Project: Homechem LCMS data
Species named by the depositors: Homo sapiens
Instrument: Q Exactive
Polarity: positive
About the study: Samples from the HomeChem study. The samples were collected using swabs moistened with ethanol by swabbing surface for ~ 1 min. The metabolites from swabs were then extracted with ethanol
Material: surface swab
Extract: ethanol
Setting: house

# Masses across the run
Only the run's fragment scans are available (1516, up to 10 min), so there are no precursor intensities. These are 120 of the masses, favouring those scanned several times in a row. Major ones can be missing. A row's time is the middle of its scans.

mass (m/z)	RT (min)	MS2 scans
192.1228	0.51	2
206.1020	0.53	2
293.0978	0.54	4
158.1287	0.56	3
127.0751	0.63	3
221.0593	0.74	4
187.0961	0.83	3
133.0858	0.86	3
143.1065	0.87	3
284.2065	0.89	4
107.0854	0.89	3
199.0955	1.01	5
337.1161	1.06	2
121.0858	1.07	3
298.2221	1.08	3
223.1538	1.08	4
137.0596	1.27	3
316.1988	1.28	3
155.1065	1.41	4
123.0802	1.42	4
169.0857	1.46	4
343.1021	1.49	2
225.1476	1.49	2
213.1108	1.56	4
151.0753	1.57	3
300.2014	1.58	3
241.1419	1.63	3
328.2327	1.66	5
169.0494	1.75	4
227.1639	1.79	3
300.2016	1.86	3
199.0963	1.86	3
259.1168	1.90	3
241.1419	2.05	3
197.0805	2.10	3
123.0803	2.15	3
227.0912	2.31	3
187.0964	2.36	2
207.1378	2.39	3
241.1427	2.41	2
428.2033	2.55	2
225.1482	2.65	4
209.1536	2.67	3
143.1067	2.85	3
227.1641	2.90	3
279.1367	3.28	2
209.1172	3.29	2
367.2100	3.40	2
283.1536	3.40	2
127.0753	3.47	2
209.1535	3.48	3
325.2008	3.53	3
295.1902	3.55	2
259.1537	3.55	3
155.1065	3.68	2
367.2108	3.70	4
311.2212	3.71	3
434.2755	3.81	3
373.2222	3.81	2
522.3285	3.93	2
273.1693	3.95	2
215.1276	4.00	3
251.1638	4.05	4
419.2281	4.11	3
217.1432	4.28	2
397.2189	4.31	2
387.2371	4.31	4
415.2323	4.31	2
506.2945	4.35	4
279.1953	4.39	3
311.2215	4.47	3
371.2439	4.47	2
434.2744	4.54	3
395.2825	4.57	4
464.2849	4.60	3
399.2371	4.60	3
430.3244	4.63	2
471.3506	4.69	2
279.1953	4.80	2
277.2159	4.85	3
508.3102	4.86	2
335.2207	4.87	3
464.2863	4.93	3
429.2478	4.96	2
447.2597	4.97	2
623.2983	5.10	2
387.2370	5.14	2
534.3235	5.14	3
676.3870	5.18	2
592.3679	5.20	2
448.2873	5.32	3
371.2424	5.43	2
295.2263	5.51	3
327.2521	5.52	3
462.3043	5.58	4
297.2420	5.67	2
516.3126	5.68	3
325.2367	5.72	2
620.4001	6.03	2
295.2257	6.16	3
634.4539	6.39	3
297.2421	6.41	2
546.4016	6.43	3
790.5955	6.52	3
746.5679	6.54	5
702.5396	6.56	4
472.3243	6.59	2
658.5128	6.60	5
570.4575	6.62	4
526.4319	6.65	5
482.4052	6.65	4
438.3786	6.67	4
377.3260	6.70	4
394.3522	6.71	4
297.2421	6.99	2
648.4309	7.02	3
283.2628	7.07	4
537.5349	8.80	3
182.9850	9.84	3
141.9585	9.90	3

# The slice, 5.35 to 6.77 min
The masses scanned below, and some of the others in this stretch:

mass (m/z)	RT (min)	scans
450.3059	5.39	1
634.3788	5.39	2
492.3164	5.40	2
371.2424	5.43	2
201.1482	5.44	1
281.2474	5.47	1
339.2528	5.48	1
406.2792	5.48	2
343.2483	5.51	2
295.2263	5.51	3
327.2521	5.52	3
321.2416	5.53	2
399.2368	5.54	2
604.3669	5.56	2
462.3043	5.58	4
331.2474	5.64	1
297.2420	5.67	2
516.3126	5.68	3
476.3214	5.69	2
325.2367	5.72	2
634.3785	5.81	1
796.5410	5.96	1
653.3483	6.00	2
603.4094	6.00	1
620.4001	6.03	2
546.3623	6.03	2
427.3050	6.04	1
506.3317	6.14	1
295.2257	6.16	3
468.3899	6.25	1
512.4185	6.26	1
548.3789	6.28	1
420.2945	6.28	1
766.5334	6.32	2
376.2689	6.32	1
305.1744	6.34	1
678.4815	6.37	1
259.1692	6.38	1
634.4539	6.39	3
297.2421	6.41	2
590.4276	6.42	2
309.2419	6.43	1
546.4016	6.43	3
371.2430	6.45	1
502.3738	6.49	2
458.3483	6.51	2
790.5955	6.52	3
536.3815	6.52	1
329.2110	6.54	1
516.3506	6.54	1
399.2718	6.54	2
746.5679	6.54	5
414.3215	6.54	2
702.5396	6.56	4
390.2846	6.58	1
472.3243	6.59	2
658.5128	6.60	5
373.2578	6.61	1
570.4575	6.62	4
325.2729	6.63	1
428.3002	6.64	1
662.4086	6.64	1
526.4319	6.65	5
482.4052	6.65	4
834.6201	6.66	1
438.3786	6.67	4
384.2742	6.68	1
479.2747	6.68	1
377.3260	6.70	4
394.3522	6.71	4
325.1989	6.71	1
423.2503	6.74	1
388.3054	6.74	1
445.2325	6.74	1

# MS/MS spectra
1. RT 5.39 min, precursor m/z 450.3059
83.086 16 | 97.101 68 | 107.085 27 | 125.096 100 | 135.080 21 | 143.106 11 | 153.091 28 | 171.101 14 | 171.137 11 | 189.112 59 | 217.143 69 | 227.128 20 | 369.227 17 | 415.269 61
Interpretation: The ion is C22H44NO8+.
Peaks: m/z 83.086 C6H11+ | m/z 97.101 C7H13+ | m/z 107.085 C8H11+ | m/z 143.106 C8H15O2+ | m/z 153.091 C9H13O2+ | m/z 171.101 C9H15O3+ | m/z 171.137 C10H19O2+ | m/z 189.112 C9H17O4+ | m/z 217.143 C11H21O4+ | m/z 227.128 C12H19O4+ | m/z 369.227 C20H33O6+ | m/z 415.269 C22H39O7+ (H2O + NH3 lost)

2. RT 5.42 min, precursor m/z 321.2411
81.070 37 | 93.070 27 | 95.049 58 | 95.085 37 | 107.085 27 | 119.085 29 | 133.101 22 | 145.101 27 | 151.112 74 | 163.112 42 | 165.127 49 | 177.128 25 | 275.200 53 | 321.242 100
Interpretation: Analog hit: FA 18:3;O2 | [M+H-H2O]+ | delta +28.0313 | +C2H4. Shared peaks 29, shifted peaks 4. That gives C20H33O3+. The scaffold is a hypothesis.
Peaks: m/z 81.070 C6H9+ | m/z 93.070 C7H9+ | m/z 95.049 C6H7O+ | m/z 95.085 C7H11+ | m/z 107.085 C8H11+ | m/z 119.085 C9H11+ | m/z 133.101 C10H13+ (C10H20O3 lost) | m/z 145.101 C11H13+ (C9H20O3 lost) | m/z 151.112 C10H15O+ (C10H18O2 lost) | m/z 163.112 C11H15O+ (C9H18O2 lost) | m/z 165.127 C11H17O+ (C9H16O2 lost) | m/z 177.128 C12H17O+ (C8H16O2 lost) | m/z 275.200 C18H27O2+ (C2H6O lost) | m/z 321.242 C20H33O3+ (precursor)

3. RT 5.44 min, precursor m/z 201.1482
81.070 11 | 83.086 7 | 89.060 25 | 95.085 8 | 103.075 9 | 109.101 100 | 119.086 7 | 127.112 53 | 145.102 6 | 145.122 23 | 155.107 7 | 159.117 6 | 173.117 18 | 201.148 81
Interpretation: The ion is C11H21O3+.
Peaks: m/z 81.070 C6H9+ (C5H12O3 lost) | m/z 83.086 C6H11+ (C5H10O3 lost) | m/z 95.085 C7H11+ (C4H10O3 lost) | m/z 103.075 C5H11O2+ (C6H10O lost) | m/z 109.101 C8H13+ (C3H8O3 lost) | m/z 119.086 C9H11+ | m/z 127.112 C8H15O+ (C3H6O2 lost) | m/z 145.122 C8H17O2+ (C3H4O lost) | m/z 155.107 C9H15O2+ (C2H6O lost) | m/z 173.117 C9H17O3+ (C2H4 lost) | m/z 201.148 C11H21O3+ (precursor)

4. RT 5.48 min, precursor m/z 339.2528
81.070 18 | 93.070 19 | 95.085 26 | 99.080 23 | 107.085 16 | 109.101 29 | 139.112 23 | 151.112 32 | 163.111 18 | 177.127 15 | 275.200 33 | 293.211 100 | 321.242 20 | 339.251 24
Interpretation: Tentatively the lipid FA 18:3;O2 ethyl ester (C20H34O4, [M+H]+).
Peaks: m/z 81.070 C6H9+ | m/z 93.070 C7H9+ | m/z 95.085 C7H11+ | m/z 99.080 C6H11O+ | m/z 107.085 C8H11+ | m/z 109.101 C8H13+ | m/z 139.112 C9H15O+ | m/z 151.112 C10H15O+ (C10H20O3 lost) | m/z 163.111 C11H15O+ (C9H20O3 lost) | m/z 177.127 C12H17O+ (C8H18O3 lost) | m/z 275.200 C18H27O2+ | m/z 293.211 C18H29O3+ (C2H6O lost) | m/z 321.242 C20H33O3+ (H2O lost) | m/z 339.251 C20H35O4+ (precursor)

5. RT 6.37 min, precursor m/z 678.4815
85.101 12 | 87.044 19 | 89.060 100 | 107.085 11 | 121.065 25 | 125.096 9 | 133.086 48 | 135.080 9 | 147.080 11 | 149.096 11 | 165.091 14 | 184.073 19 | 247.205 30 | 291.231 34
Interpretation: [M+NH4]+ of C35H64O11; a weak lead is CCCCCCCCCc1ccc(OCCOCCOCCOCCOCCOCCOCCOCCOCCOCCO)cc1 or something close to it.
Structure candidates for C35H64O11 [M+NH4]+, most likely first: CCCCCCCCCc1ccc(OCCOCCOCCOCCOCCOCCOCCOCCOCCOCCO)cc1, p=17% | CCCCCCC(C)(C)c1ccc(OCCOCCOCCOCCOCCOCCOCCOCCOCCOCCO)cc1, p=14% | CC(C)CC(C)CC(C)c1ccc(OCCOCCOCCOCCOCCOCCOCCOCCOCCOCCO)cc1, p=6% | none of these, p=63%
Peaks: m/z 85.101 C6H13+ | m/z 87.044 C4H7O2+ | m/z 89.060 C4H9O2+ | m/z 107.085 C8H11+ | m/z 121.065 C8H9O+ | m/z 133.086 C6H13O3+ | m/z 147.080 C10H11O+ | m/z 149.096 C10H13O+ | m/z 165.091 C10H13O2+ | m/z 247.205 C17H27O+ | m/z 291.231 C19H31O2+

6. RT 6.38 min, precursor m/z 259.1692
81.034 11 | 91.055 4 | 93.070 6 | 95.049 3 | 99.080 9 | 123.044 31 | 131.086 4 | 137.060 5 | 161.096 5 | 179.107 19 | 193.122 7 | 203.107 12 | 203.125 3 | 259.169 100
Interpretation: Tentative composition C17H23O2+.
Peaks: m/z 81.034 C5H5O+ (C12H18O lost) | m/z 91.055 C7H7+ (C10H16O2 lost) | m/z 93.070 C7H9+ (C10H14O2 lost) | m/z 95.049 C6H7O+ (C11H16O lost) | m/z 99.080 C6H11O+ (C11H12O lost) | m/z 123.044 C7H7O2+ (C10H16 lost) | m/z 131.086 C10H11+ (C7H12O2 lost) | m/z 137.060 C8H9O2+ (C9H14 lost) | m/z 161.096 C11H13O+ (C6H10O lost) | m/z 179.107 C11H15O2+ (C6H8 lost) | m/z 193.122 C12H17O2+ (C5H6 lost) | m/z 203.107 C13H15O2+ (C4H8 lost) | m/z 259.169 C17H23O2+ (precursor)

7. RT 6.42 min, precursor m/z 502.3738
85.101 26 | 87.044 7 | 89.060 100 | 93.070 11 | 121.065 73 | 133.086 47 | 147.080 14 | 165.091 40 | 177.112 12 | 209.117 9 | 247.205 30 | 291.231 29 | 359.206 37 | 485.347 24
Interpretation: Ion C27H52NO7+, likely [M+NH4]+ of C27H48O7; structure open. Class: Benzene and substituted derivatives.
Structure candidates for C27H48O7 [M+NH4]+, most likely first: CCCCCCC(C)(C)c1ccc(OCCOCCOCCOCCOCCOCCO)cc1, p=21% | CCCCCCCCCc1ccc(OCCOCCOCCOCCOCCOCCO)cc1, p=14% | none of these, p=65%
Peaks: m/z 85.101 C6H13+ | m/z 87.044 C4H7O2+ | m/z 93.070 C7H9+ | m/z 121.065 C8H9O+ | m/z 147.080 C10H11O+ | m/z 165.091 C10H13O2+ | m/z 209.117 C12H17O3+ | m/z 247.205 C17H27O+ | m/z 359.206 C18H31O7+ (C9H21N lost) | m/z 485.347 C27H49O7+ (NH3 lost)

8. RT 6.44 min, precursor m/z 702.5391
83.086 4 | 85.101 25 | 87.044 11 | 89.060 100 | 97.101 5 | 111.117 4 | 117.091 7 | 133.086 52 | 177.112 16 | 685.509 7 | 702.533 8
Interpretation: Ion C35H76NO12+, likely [M+NH4]+ of C35H72O12; structure open.
Structure candidates for C35H72O12 [M+NH4]+, most likely first: CCCCCCCCCCCCCOCCOCCOCCOCCOCCOCCOCCOCCOCCOCCOCCO, p=47% | CC(C)CCCCCCCCCCOCCOCCOCCOCCOCCOCCOCCOCCOCCOCCOCCO, p=4% | none of these, p=49%
Peaks: m/z 83.086 C6H11+ | m/z 85.101 C6H13+ | m/z 87.044 C4H7O2+ | m/z 89.060 C4H9O2+ | m/z 97.101 C7H13+ | m/z 111.117 C8H15+ | m/z 117.091 C6H13O2+ | m/z 133.086 C6H13O3+ | m/z 177.112 C8H17O4+ | m/z 685.509 C35H73O12+ (NH3 lost) | m/z 702.533 C35H76NO12+ (precursor)

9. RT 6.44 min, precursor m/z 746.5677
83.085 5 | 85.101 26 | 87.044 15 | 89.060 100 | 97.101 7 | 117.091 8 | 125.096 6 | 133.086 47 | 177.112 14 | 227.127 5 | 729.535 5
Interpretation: Low-mass fragments fit 133.086 C6H13O3+, 117.091 C6H13O2+, 97.101 C7H13+, 89.060 C4H9O2+, 87.044 C4H7O2+, 85.101 C6H13+, 83.085 C6H11+. Commonly read as 133.086 (polyethylene glycol unit), 89.060 (polyethylene glycol unit), though other structures fit.

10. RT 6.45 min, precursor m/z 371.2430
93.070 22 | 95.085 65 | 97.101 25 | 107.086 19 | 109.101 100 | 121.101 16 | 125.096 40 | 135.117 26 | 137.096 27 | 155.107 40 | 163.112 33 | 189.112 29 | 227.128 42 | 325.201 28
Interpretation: Ion C20H35O6+, likely [M+H]+ of C20H34O6; structure open.
Peaks: m/z 93.070 C7H9+ | m/z 95.085 C7H11+ | m/z 97.101 C7H13+ | m/z 107.086 C8H11+ | m/z 109.101 C8H13+ | m/z 121.101 C9H13+ | m/z 135.117 C10H15+ | m/z 137.096 C9H13O+ | m/z 155.107 C9H15O2+ | m/z 163.112 C11H15O+ | m/z 189.112 C9H17O4+ (C11H18O2 lost) | m/z 227.128 C12H19O4+ (C8H16O2 lost) | m/z 325.201 C18H29O5+ (C2H6O lost)

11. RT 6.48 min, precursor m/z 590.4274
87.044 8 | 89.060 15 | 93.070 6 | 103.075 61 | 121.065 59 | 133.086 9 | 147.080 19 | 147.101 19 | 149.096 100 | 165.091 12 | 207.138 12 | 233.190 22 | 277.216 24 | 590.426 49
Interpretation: Tentative composition C31H60NO9+. This scan alone may not settle the call.
Structure candidates for C31H56O9 [M+NH4]+, most likely first: CCCCCCCCCc1ccc(OCCOCCOCCOCCOCCOCCOCCOCCO)cc1, p=17% | CCCCCCCCCc1ccccc1OCCOCCOCCOCCOCCOCCOCCOCCO, p=3% | CCCCCCC(C)(C)c1ccc(OCCOCCOCCOCCOCCOCCOCCOCCO)cc1, p=3% | none of these, p=77%
Peaks: m/z 87.044 C4H7O2+ | m/z 93.070 C7H9+ | m/z 103.075 C5H11O2+ | m/z 121.065 C8H9O+ | m/z 147.080 C10H11O+ | m/z 147.101 C7H15O3+ | m/z 149.096 C10H13O+ | m/z 165.091 C10H13O2+ | m/z 207.138 C13H19O2+ | m/z 233.190 C16H25O+ | m/z 277.216 C18H29O2+ | m/z 590.426 C31H60NO9+ (precursor)

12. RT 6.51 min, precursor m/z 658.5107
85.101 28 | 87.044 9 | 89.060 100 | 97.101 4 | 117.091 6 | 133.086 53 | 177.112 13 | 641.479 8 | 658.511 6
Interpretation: [M+NH4]+ of C33H68O11; a weak lead is C13-Alcohol-10-ethoxylate, CCCCCCCCCCCCCOCCOCCOCCOCCOCCOCCOCCOCCOCCOCCO or something close to it. Class: Organooxygen compounds.
Structure candidates for C33H68O11 [M+NH4]+, most likely first: C13-Alcohol-10-ethoxylate, CCCCCCCCCCCCCOCCOCCOCCOCCOCCOCCOCCOCCOCCOCCO, p=41% | CC(C)CCCCCCCCCCOCCOCCOCCOCCOCCOCCOCCOCCOCCOCCO, p=5% | none of these, p=54%
Peaks: m/z 85.101 C6H13+ | m/z 87.044 C4H7O2+ | m/z 89.060 C4H9O2+ | m/z 97.101 C7H13+ | m/z 117.091 C6H13O2+ | m/z 133.086 C6H13O3+ | m/z 177.112 C8H17O4+ | m/z 658.511 C33H72NO11+ (precursor)

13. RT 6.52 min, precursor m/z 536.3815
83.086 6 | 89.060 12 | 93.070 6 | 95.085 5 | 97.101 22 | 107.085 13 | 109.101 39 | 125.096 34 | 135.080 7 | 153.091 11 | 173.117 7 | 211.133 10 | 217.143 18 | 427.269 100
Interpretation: Low-mass fragments fit 173.117 C9H17O3+, 109.101 C8H13+, 107.085 C8H11+, 97.101 C7H13+, 95.085 C7H11+, 93.070 C7H9+, 89.060 C4H9O2+, 83.086 C6H11+.

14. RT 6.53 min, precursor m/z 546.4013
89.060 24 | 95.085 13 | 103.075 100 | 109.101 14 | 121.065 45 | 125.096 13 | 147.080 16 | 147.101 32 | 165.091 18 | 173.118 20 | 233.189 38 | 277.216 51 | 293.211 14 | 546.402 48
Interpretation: Tentative composition C29H56NO8+. This scan alone may not settle the call.
Structure candidates for C29H52O8 [M+NH4]+, most likely first: CCCCCCCCCc1ccc(OCCOCCOCCOCCOCCOCCOCCO)cc1, p=14% | CCCCCCC(C)(C)c1ccc(OCCOCCOCCOCCOCCOCCOCCO)cc1, p=7% | CCCCCCCCCc1ccccc1OCCOCCOCCOCCOCCOCCOCCO, p=3% | CCC(C)CCC(CC)c1ccc(OCCOCCOCCOCCOCCOCCOCCO)cc1, p=3% | none of these, p=73%
Peaks: m/z 95.085 C7H11+ | m/z 103.075 C5H11O2+ | m/z 109.101 C8H13+ | m/z 121.065 C8H9O+ | m/z 147.080 C10H11O+ | m/z 147.101 C7H15O3+ | m/z 165.091 C10H13O2+ | m/z 173.118 C9H17O3+ | m/z 233.189 C16H25O+ | m/z 277.216 C18H29O2+ | m/z 293.211 C18H29O3+ | m/z 546.402 C29H56NO8+ (precursor)

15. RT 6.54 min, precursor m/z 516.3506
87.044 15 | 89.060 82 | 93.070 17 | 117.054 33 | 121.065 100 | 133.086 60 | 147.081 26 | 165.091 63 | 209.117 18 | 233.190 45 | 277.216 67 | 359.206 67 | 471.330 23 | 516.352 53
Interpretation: Tentative composition C27H50NO8+.
Structure candidates for C27H46O8 [M+NH4]+, most likely first: CC(C)(C)CC(C)(C)c1ccc(OCCOCCOCCOCCOCCOCCOC=O)cc1 (in silico), p=17% | none of these, p=83%
Peaks: m/z 87.044 C4H7O2+ | m/z 93.070 C7H9+ | m/z 117.054 C5H9O3+ | m/z 121.065 C8H9O+ | m/z 147.081 C10H11O+ | m/z 165.091 C10H13O2+ | m/z 209.117 C12H17O3+ | m/z 233.190 C16H25O+ | m/z 277.216 C18H29O2+ | m/z 359.206 C18H31O7+ (C9H19NO lost) | m/z 471.330 C26H47O7+ (CH3NO lost) | m/z 516.352 C27H50NO8+ (precursor)

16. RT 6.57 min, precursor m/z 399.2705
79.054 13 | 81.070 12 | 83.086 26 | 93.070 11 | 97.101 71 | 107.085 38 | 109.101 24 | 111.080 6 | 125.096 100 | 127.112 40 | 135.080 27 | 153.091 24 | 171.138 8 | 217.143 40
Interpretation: Tentative composition C20H40NaO6+. This ion alone may not settle the call.
Peaks: m/z 79.054 C6H7+ | m/z 81.070 C6H9+ | m/z 83.086 C6H11+ | m/z 93.070 C7H9+ | m/z 97.101 C7H13+ | m/z 107.085 C8H11+ | m/z 109.101 C8H13+ | m/z 111.080 C7H11O+ | m/z 127.112 C8H15O+ | m/z 153.091 C9H13O2+ | m/z 171.138 C10H19O2+ | m/z 217.143 C11H21O4+ (C9H19NaO2 lost)

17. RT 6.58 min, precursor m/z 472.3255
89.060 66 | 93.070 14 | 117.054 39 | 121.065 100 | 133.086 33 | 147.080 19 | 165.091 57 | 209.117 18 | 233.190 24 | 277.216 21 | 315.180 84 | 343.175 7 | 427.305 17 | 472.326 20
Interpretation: Ion C25H46NO7+, likely [M+NH4]+ of C25H42O7; structure open. Class: Benzene and substituted derivatives.
Structure candidates for C25H42O7 [M+NH4]+, most likely first: CC(C)(C)CC(C)(C)c1ccc(OCCOCCOCCOCCOCCOC=O)cc1 (in silico), p=19% | CCCCCCCCOCCOCCOCCOCCOCCOc1ccc(C=O)cc1, p=3% | none of these, p=78%
Peaks: m/z 93.070 C7H9+ | m/z 117.054 C5H9O3+ | m/z 121.065 C8H9O+ | m/z 147.080 C10H11O+ | m/z 165.091 C10H13O2+ | m/z 209.117 C12H17O3+ | m/z 233.190 C16H25O+ | m/z 277.216 C18H29O2+ (C7H17NO5 lost) | m/z 315.180 C16H27O6+ (C9H19NO lost) | m/z 343.175 C17H27O7+ (C8H19N lost) | m/z 427.305 C24H43O6+ (CH3NO lost) | m/z 472.326 C25H46NO7+ (precursor)

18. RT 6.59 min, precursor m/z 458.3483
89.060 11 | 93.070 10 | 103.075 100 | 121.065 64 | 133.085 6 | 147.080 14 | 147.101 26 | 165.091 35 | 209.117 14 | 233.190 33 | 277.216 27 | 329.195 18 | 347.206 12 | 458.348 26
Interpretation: Ion C25H48NO6+, likely [M+NH4]+ of C25H44O6; structure open.
Structure candidates for C25H44O6 [M+NH4]+, most likely first: COCCOCCOCCOCCOCCOc1ccc(C(C)(C)CC(C)(C)C)cc1, p=44% | CCCCCCCCc1ccc(OCCOCCOCCOCCOCCOC)cc1, p=8% | none of these, p=48%
Peaks: m/z 93.070 C7H9+ | m/z 103.075 C5H11O2+ | m/z 121.065 C8H9O+ | m/z 147.080 C10H11O+ | m/z 147.101 C7H15O3+ | m/z 165.091 C10H13O2+ | m/z 209.117 C12H17O3+ | m/z 233.190 C16H25O+ | m/z 329.195 C17H29O6+ (C8H19N lost) | m/z 458.348 C25H48NO6+ (precursor)

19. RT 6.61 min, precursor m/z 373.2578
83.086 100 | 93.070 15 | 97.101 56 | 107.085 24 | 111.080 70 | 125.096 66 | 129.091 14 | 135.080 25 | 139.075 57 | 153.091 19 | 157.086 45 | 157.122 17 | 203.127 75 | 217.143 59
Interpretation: Ion C20H37O6+, likely [M+H]+ of C20H36O6; structure open. Class: Fatty Acyls.
Peaks: m/z 83.086 C6H11+ | m/z 93.070 C7H9+ | m/z 97.101 C7H13+ | m/z 107.085 C8H11+ | m/z 111.080 C7H11O+ | m/z 129.091 C7H13O2+ | m/z 139.075 C8H11O2+ | m/z 153.091 C9H13O2+ | m/z 157.086 C8H13O3+ | m/z 157.122 C9H17O2+ | m/z 203.127 C10H19O4+ (C10H18O2 lost) | m/z 217.143 C11H21O4+ (C9H16O2 lost)

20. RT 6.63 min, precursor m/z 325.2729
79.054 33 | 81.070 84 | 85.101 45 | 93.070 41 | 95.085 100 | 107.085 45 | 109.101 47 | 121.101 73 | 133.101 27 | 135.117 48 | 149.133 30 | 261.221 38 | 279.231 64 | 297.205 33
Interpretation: Ion C20H37O3+, likely [M+H]+ of C20H36O3; structure open. Class: Fatty Acyls.
Peaks: m/z 79.054 C6H7+ | m/z 81.070 C6H9+ | m/z 85.101 C6H13+ | m/z 93.070 C7H9+ | m/z 95.085 C7H11+ | m/z 107.085 C8H11+ | m/z 109.101 C8H13+ | m/z 121.101 C9H13+ | m/z 133.101 C10H13+ | m/z 135.117 C10H15+ (C10H22O3 lost) | m/z 149.133 C11H17+ (C9H20O3 lost) | m/z 261.221 C18H29O+ | m/z 279.231 C18H31O2+ (C2H6O lost)

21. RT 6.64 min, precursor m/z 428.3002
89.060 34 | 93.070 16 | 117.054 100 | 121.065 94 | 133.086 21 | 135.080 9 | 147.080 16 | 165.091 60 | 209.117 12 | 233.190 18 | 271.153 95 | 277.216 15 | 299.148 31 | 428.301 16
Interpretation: Ion C23H42NO6+, likely [M+NH4]+ of C23H38O6; structure open.
Structure candidates for C23H38O6 [M+NH4]+, most likely first: CC(C)(C)CC(C)(C)c1ccc(OCCOCCOCCOCCOC=O)cc1 (in silico), p=19% | none of these, p=81%
Peaks: m/z 93.070 C7H9+ | m/z 117.054 C5H9O3+ | m/z 121.065 C8H9O+ | m/z 147.080 C10H11O+ | m/z 165.091 C10H13O2+ | m/z 209.117 C12H17O3+ | m/z 233.190 C16H25O+ (C7H17NO5 lost) | m/z 271.153 C14H23O5+ (C9H19NO lost) | m/z 277.216 C18H29O2+ (C5H13NO4 lost) | m/z 299.148 C15H23O6+ (C8H19N lost) | m/z 428.301 C23H42NO6+ (precursor)

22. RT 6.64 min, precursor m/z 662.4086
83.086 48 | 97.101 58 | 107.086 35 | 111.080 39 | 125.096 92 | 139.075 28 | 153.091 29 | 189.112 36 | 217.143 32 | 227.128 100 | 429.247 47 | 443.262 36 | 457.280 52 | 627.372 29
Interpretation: Losses from the precursor: H2O + NH3 to 627.372. Low-mass fragments fit 111.080 C7H11O+, 107.086 C8H11+, 97.101 C7H13+, 83.086 C6H11+. Tentative formulas, best first: C33H60NO12+, score 0.24.

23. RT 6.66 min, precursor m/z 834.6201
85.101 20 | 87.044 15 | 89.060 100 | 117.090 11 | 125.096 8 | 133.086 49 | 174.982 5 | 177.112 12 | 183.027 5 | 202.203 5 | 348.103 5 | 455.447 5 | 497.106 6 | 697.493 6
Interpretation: Low-mass fragments fit 133.086 C6H13O3+, 89.060 C4H9O2+, 87.044 C4H7O2+, 85.101 C6H13+. Commonly read as 133.086 (polyethylene glycol unit), 89.060 (polyethylene glycol unit), though other structures fit.

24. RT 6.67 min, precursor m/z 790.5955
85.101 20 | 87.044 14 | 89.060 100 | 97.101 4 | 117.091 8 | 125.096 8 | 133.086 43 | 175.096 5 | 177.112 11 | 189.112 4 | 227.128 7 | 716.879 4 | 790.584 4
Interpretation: Low-mass fragments fit 133.086 C6H13O3+, 117.091 C6H13O2+, 89.060 C4H9O2+, 87.044 C4H7O2+, 85.101 C6H13+. Commonly read as 133.086 (polyethylene glycol unit), 89.060 (polyethylene glycol unit), though other structures fit.

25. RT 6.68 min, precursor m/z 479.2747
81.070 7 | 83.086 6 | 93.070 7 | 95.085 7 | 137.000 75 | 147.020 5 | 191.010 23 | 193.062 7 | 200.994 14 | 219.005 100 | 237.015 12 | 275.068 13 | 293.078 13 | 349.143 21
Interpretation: Low-mass fragments fit 95.085 C7H11+, 93.070 C7H9+, 83.086 C6H11+, 81.070 C6H9+.

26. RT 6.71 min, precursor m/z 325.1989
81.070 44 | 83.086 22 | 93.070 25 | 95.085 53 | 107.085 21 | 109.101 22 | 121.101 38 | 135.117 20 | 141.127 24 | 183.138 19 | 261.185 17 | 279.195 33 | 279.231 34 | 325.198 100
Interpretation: Ion C16H30NaO5+, likely [M+Na]+ of C16H30O5; structure open. This ion alone may not settle the call.
Peaks: m/z 81.070 C6H9+ | m/z 83.086 C6H11+ | m/z 93.070 C7H9+ | m/z 95.085 C7H11+ | m/z 107.085 C8H11+ | m/z 109.101 C8H13+ | m/z 121.101 C9H13+ | m/z 135.117 C10H15+ | m/z 141.127 C9H17O+ (C7H13NaO4 lost) | m/z 183.138 C11H19O2+ (C5H11NaO3 lost) | m/z 325.198 C16H30NaO5+ (precursor)

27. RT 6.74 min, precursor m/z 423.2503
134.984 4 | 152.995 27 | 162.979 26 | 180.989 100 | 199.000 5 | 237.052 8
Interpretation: Tentatively dibutyl 2-dibutoxyphosphorylbutanedioate, CCCCOC(=O)CC(C(=O)OCCCC)P(=O)(OCCCC)OCCCC (C20H39O7P, [M+H]+). Class: Organic phosphonic acids and derivatives.
Structure candidates for C20H39O7P [M+H]+, most likely first: dibutyl 2-dibutoxyphosphorylbutanedioate, CCCCOC(=O)CC(C(=O)OCCCC)P(=O)(OCCCC)OCCCC, p=64% | none of these, p=36%
Peaks: m/z 134.984 C3H4O4P+ | m/z 152.995 C3H6O5P+ | m/z 162.979 C4H4O5P+ | m/z 180.989 C4H6O6P+ | m/z 199.000 C4H8O7P+ | m/z 237.052 C8H14O6P+ (C12H26O lost)

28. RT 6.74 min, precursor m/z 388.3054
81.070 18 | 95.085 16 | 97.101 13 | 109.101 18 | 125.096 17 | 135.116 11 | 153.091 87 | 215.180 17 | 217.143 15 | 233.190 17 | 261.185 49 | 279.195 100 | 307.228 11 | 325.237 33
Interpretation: Ion C21H42NO5+, likely [M+NH4]+ of C21H38O5; structure open.
Structure candidates for C21H38O5 [M+NH4]+, most likely first: diethyl 9-oxoheptadecanedioate, CCOC(=O)CCCCCCCC(=O)CCCCCCCC(=O)OCC, p=45% | diethyl 3-methyl-5-oxohexadecanedioate, CCOC(=O)CCCCCCCCCCC(=O)CC(C)CC(=O)OCC, p=3% | none of these, p=52%
Peaks: m/z 81.070 C6H9+ | m/z 95.085 C7H11+ | m/z 97.101 C7H13+ | m/z 109.101 C8H13+ | m/z 135.116 C10H15+ | m/z 153.091 C9H13O2+ | m/z 217.143 C11H21O4+ (C10H21NO lost) | m/z 325.237 C19H33O4+

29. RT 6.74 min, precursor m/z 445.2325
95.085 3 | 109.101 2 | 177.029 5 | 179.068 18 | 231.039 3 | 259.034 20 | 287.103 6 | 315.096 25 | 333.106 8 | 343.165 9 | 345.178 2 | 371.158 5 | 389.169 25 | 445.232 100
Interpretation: Appears at about the same time as scan 27, and the two masses fit one molecule, C20H39O7P, as [M+H]+ there and [M+Na]+ here. Tentatively dibutyl 2-dibutoxyphosphorylbutanedioate, CCCCOC(=O)CC(C(=O)OCCCC)P(=O)(OCCCC)OCCCC (C20H39O7P, [M+Na]+). Class: Organic phosphonic acids and derivatives.
Structure candidates for C20H39O7P [M+Na]+, most likely first: dibutyl 2-dibutoxyphosphorylbutanedioate, CCCCOC(=O)CC(C(=O)OCCCC)P(=O)(OCCCC)OCCCC, p=53% | CC(C)COC(=O)CC(C(=O)OCC(C)C)P(=O)(OCC(C)C)OCC(C)C (in silico), p=6% | none of these, p=41%
Peaks: m/z 95.085 C7H11+ | m/z 109.101 C8H13+ | m/z 177.029 C4H11NaO4P+ | m/z 179.068 C8H12NaO3+ | m/z 231.039 C7H13NaO5P+ | m/z 259.034 C8H13NaO6P+ (C12H26O lost) | m/z 287.103 C11H21NaO5P+ (C9H18O2 lost) | m/z 315.096 C12H21NaO6P+ (C8H18O lost) | m/z 333.106 C12H23NaO7P+ (C8H16 lost) | m/z 371.158 C16H29NaO6P+ (C4H10O lost) | m/z 389.169 C16H31NaO7P+ (C4H8 lost) | m/z 445.232 C20H39NaO7P+ (precursor)

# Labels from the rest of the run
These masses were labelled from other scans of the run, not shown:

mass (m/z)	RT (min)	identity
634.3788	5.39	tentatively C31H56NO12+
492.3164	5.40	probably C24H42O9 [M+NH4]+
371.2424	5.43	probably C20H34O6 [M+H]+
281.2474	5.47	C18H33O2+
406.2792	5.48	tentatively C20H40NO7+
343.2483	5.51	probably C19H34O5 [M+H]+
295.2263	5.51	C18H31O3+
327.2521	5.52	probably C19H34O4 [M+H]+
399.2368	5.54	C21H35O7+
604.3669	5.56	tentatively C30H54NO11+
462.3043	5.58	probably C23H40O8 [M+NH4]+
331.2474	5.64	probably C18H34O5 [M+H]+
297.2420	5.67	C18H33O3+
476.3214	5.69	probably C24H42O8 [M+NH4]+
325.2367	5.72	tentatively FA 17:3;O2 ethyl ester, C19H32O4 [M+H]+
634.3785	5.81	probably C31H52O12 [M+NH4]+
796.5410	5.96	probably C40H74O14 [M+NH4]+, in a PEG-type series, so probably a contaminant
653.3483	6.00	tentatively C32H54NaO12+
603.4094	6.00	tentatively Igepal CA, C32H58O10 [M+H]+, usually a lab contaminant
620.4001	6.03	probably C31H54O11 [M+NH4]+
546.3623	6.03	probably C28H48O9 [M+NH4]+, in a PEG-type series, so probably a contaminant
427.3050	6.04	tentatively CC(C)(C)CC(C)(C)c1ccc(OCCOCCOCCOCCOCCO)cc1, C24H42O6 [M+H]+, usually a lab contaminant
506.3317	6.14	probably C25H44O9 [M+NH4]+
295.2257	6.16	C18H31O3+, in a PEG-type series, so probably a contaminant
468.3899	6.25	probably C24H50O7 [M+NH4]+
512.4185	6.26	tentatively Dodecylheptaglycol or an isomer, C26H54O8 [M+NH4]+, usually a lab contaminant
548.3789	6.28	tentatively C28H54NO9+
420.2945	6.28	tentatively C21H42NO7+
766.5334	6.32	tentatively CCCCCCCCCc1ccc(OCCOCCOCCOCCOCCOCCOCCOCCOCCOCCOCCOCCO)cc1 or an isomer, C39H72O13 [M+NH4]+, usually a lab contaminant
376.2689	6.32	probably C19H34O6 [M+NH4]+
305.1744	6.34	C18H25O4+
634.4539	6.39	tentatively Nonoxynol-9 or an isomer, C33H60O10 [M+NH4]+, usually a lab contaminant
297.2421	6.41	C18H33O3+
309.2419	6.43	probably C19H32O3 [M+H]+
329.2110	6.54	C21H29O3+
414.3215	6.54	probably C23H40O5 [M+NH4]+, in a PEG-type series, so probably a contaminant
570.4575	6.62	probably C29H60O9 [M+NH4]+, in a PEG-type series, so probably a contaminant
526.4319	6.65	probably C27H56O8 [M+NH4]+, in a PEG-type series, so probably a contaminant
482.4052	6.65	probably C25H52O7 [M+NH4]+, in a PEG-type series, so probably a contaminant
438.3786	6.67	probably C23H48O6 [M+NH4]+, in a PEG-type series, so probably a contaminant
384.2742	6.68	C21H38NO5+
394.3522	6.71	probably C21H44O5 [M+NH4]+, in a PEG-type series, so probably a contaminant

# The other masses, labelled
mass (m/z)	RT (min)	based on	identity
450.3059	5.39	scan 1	C22H44NO8+
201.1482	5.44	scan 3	C11H21O3+
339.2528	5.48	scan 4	tentatively FA 18:3;O2 ethyl ester, C20H34O4 [M+H]+
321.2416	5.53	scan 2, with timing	probably [M+H-H2O]+ of the molecule that gives 339.2528 (tentatively FA 18:3;O2 ethyl ester)
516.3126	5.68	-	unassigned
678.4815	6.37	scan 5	tentatively CCCCCCCCCc1ccc(OCCOCCOCCOCCOCCOCCOCCOCCOCCOCCO)cc1 or an isomer, C35H64O11 [M+NH4]+, usually a lab contaminant
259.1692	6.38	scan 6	tentatively C17H23O2+
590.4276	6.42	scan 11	tentatively C31H60NO9+, in a PEG-type series, so probably a contaminant
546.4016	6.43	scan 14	tentatively C29H56NO8+, in a PEG-type series, so probably a contaminant
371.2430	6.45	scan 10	probably C20H34O6 [M+H]+
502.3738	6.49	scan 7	probably C27H48O7 [M+NH4]+, in a PEG-type series, so probably a contaminant
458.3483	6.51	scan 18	probably C25H44O6 [M+NH4]+, in a PEG-type series, so probably a contaminant
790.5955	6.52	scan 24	unassigned
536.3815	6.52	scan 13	unassigned
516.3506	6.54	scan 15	tentatively C27H50NO8+
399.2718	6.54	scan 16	tentatively C20H40NaO6+
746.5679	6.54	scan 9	unassigned
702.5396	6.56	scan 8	probably C35H72O12 [M+NH4]+
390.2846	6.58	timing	probably [M+NH4]+ of the molecule that gives 373.2578 (C20H36O6)
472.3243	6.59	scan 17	probably C25H42O7 [M+NH4]+
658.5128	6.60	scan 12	tentatively C13-Alcohol-10-ethoxylate or an isomer, C33H68O11 [M+NH4]+, usually a lab contaminant
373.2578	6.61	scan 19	probably C20H36O6 [M+H]+
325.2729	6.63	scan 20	probably C20H36O3 [M+H]+
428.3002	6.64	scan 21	probably C23H38O6 [M+NH4]+
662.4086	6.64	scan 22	unassigned
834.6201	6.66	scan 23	unassigned
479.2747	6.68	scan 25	unassigned
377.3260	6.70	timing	probably [M+H]+ of the molecule that gives 394.3522 (C21H44O5), in a PEG-type series, so probably a contaminant
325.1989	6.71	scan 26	probably C16H30O5 [M+Na]+
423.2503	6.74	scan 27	tentatively dibutyl 2-dibutoxyphosphorylbutanedioate, C20H39O7P [M+H]+, usually a lab contaminant
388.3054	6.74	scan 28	probably C21H38O5 [M+NH4]+
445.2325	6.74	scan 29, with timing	probably [M+Na]+ of the molecule that gives 423.2503 (tentatively dibutyl 2-dibutoxyphosphorylbutanedioate), usually a lab contaminant

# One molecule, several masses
- At 5.48 min, 2 masses probably come from one molecule, tentatively FA 18:3;O2 ethyl ester (C20H34O4): 339.2528 [M+H]+ and 321.2416 [M+H-H2O]+.
- At 6.61 min, 2 masses probably come from one molecule, C20H36O6: 373.2578 [M+H]+ and 390.2846 [M+NH4]+.
- At 6.71 min, 2 masses probably come from one molecule, C21H44O5, in a PEG-type series, so probably a contaminant: 394.3522 [M+NH4]+ and 377.3260 [M+H]+.
- At 6.74 min, 2 masses probably come from one molecule, tentatively dibutyl 2-dibutoxyphosphorylbutanedioate (C20H39O7P), usually a lab contaminant: 423.2503 [M+H]+ and 445.2325 [M+Na]+.